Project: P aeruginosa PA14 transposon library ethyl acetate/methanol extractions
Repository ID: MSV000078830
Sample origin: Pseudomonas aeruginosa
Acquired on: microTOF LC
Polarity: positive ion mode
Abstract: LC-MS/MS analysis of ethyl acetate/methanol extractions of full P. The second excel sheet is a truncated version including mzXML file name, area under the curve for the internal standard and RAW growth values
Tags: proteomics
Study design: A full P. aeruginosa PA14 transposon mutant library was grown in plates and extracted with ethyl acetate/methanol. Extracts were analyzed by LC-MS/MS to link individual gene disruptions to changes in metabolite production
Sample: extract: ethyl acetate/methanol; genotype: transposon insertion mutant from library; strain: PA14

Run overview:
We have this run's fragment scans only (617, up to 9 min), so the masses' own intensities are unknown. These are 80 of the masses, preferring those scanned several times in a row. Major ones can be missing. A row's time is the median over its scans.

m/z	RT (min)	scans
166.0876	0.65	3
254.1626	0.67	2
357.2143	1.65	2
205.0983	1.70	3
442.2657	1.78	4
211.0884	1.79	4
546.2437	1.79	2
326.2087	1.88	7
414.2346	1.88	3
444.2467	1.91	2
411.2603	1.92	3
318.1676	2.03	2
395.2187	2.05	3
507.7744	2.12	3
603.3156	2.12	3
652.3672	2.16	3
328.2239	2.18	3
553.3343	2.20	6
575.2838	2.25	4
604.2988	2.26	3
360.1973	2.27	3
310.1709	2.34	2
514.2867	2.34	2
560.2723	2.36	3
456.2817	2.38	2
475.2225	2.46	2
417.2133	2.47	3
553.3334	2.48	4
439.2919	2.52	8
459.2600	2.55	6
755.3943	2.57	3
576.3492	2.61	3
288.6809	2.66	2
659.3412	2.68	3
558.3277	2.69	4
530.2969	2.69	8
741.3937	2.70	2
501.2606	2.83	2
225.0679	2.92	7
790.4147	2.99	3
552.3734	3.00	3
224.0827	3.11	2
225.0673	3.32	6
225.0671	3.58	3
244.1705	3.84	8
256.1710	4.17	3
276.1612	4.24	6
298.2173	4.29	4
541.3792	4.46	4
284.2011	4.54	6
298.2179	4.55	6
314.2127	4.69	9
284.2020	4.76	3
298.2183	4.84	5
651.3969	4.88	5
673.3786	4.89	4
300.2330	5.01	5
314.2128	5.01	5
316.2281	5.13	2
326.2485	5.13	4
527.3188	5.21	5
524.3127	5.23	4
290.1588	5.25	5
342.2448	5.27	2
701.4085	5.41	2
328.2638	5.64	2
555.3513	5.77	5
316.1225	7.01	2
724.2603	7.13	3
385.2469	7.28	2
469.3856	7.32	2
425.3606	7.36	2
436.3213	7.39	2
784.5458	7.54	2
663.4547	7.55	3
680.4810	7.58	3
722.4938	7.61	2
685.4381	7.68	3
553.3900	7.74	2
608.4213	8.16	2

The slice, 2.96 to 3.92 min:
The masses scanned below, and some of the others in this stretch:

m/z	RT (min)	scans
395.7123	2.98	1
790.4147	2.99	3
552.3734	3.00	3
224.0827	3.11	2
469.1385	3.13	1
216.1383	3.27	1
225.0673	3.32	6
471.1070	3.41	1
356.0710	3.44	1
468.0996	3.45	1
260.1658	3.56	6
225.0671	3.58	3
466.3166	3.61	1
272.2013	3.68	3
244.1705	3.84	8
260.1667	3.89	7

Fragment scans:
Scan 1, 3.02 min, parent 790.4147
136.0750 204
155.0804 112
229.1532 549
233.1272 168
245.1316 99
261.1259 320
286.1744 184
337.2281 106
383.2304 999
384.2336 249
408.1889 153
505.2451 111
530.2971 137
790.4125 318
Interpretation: Likely CCC(C)C(NC(=O)C1CCCN1C(=O)CNC(=O)C1CCCN1C(=O)C(Cc1ccccc1)NC(=O)C1CCCN1C(=O)C(N)Cc1ccc(O)cc1)C(=O)O or a close isomer (C41H55N7O9, [M+H]+).

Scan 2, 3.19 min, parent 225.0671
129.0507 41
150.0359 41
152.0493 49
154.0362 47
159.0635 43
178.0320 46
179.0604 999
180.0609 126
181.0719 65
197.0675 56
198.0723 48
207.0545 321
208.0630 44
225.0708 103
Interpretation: [M+H]+ of C13H8N2O2; best candidate, uncertain: phenazine-1-carboxylic acid, O=C(O)c1cccc2nc3ccccc3nc12. A better scan would help confirm this.
Possible structures for C13H8N2O2 [M+H]+ (probability): phenazine-1-carboxylic acid, O=C(O)c1cccc2nc3ccccc3nc12: 64%; something else: 36%

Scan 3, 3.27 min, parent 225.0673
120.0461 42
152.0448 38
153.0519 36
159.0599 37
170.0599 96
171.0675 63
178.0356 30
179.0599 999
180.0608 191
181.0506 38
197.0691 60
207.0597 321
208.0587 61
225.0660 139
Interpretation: [M+H]+ of C13H8N2O2, probably phenazine-1-carboxylic acid, O=C(O)c1cccc2nc3ccccc3nc12. A better scan would help confirm this.
Possible structures for C13H8N2O2 [M+H]+ (probability): phenazine-1-carboxylic acid, O=C(O)c1cccc2nc3ccccc3nc12: 81%; something else: 19%

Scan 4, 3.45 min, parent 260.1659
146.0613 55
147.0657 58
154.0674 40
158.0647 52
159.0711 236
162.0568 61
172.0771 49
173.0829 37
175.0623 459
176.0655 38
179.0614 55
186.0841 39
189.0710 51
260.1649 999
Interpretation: Probably not a sample metabolite as such: calcium adduct ion, CaC15H26N+.

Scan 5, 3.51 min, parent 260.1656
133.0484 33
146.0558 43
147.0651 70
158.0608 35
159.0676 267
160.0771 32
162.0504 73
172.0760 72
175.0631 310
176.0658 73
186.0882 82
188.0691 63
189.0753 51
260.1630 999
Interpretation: Probably not a sample metabolite as such: calcium adduct ion, CaC15H26N+.

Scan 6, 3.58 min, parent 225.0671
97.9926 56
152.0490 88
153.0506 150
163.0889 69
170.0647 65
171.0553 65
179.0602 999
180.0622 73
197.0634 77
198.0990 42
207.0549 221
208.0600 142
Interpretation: [M+H]+ of C13H8N2O2: phenazine-1-carboxylic acid, O=C(O)c1cccc2nc3ccccc3nc12. Class: Diazanaphthalenes. A better scan would help confirm this.
Possible structures for C13H8N2O2 [M+H]+ (probability): phenazine-1-carboxylic acid, O=C(O)c1cccc2nc3ccccc3nc12: 92%; something else: 8%

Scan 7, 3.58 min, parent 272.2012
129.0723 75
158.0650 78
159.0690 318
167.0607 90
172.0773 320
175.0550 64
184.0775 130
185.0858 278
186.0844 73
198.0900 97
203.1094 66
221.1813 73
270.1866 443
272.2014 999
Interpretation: Best ion formula, uncertain: C18H26NO+. A better scan would help confirm this.

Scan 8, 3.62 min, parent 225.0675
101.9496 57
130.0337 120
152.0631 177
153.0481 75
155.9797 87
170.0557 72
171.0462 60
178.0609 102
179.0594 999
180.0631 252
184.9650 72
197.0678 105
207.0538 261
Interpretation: [M+H]+ of C13H8N2O2, probably phenazine-1-carboxylic acid, O=C(O)c1cccc2nc3ccccc3nc12. Class: Diazanaphthalenes. A better scan would help confirm this.
Possible structures for C13H8N2O2 [M+H]+ (probability): phenazine-1-carboxylic acid, O=C(O)c1cccc2nc3ccccc3nc12: 84%; something else: 16%

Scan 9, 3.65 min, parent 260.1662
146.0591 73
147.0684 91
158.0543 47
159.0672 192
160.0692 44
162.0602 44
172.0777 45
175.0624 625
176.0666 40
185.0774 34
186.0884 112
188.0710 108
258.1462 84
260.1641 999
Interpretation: Probably not a sample metabolite as such: calcium adduct ion, CaC15H26N+.

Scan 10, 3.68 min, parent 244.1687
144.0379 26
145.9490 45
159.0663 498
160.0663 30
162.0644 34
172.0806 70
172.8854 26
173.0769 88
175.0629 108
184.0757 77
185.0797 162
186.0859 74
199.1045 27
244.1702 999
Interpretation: Best ion formula, uncertain: C16H22NO+. A better scan would help confirm this.

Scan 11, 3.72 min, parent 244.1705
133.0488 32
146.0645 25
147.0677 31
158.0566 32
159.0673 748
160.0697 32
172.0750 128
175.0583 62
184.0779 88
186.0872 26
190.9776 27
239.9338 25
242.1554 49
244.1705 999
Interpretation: [M+H]+ of C16H21NO, probably HHQ, CCCCCCCc1cc(=O)c2ccccc2[nH]1. Class: Quinolines and derivatives.
Possible structures for C16H21NO [M+H]+ (probability): HHQ, CCCCCCCc1cc(=O)c2ccccc2[nH]1: 84%; something else: 16%

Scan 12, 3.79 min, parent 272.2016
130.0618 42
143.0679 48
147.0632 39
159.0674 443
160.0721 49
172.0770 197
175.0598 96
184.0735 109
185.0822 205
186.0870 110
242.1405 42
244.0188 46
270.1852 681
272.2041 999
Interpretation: Ion formula C18H26NO+; adduct and structure open. A better scan would help confirm this.

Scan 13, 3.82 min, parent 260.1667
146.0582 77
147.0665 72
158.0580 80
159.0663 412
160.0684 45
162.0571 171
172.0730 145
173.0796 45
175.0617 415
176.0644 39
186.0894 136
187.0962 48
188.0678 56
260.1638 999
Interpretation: Probably not a sample metabolite as such: calcium adduct ion, CaC15H26N+.

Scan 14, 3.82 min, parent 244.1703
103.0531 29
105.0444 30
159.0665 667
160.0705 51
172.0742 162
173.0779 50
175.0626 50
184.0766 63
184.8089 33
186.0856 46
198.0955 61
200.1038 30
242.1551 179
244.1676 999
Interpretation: [M+H]+ of C16H21NO, probably HHQ, CCCCCCCc1cc(=O)c2ccccc2[nH]1.
Possible structures for C16H21NO [M+H]+ (probability): HHQ, CCCCCCCc1cc(=O)c2ccccc2[nH]1: 84%; something else: 16%

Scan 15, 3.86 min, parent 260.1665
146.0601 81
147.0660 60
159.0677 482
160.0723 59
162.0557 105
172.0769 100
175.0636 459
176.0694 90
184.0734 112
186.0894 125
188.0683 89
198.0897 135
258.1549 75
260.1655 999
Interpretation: Probably not a sample metabolite as such: calcium adduct ion, CaC15H26N+.

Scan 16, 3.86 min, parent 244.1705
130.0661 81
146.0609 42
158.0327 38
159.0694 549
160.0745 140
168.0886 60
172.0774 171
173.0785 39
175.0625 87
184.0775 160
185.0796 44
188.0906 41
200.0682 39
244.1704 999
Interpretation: [M+H]+ of C16H21NO, probably HHQ, CCCCCCCc1cc(=O)c2ccccc2[nH]1. A better scan would help confirm this.
Possible structures for C16H21NO [M+H]+ (probability): HHQ, CCCCCCCc1cc(=O)c2ccccc2[nH]1: 76%; something else: 24%

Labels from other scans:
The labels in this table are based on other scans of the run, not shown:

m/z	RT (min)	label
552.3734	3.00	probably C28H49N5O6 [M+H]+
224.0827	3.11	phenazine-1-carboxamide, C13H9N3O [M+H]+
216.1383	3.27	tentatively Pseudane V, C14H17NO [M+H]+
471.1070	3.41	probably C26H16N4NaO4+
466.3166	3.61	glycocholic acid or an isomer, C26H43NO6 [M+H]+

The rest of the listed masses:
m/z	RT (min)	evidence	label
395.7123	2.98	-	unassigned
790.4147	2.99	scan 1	likely CCC(C)C(NC(=O)C1CCCN1C(=O)CNC(=O)C1CCCN1C(=O)C(Cc1ccccc1)NC(=O)C1CCCN1C(=O)C(N)Cc1ccc(O)cc1)C(=O)O or an isomer, C41H55N7O9 [M+H]+
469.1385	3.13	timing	probably [2M+Na]+ of the molecule that gives 224.0827 (phenazine-1-carboxamide)
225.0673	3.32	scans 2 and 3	likely phenazine-1-carboxylic acid, C13H8N2O2 [M+H]+
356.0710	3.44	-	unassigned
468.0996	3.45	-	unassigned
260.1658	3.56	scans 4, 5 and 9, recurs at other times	probably a calcium adduct ion (perhaps background, or a peak's tail)
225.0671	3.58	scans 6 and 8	likely phenazine-1-carboxylic acid, C13H8N2O2 [M+H]+
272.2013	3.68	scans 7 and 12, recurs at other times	tentatively C18H26NO+ (perhaps background, or a peak's tail)
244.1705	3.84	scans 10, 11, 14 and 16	likely HHQ, C16H21NO [M+H]+
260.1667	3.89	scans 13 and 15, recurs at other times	probably a calcium adduct ion (perhaps background, or a peak's tail)

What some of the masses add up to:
- At 3.11 min, 2 masses probably come from one molecule, phenazine-1-carboxamide (C13H9N3O): 224.0827 [M+H]+ and 469.1385 [2M+Na]+.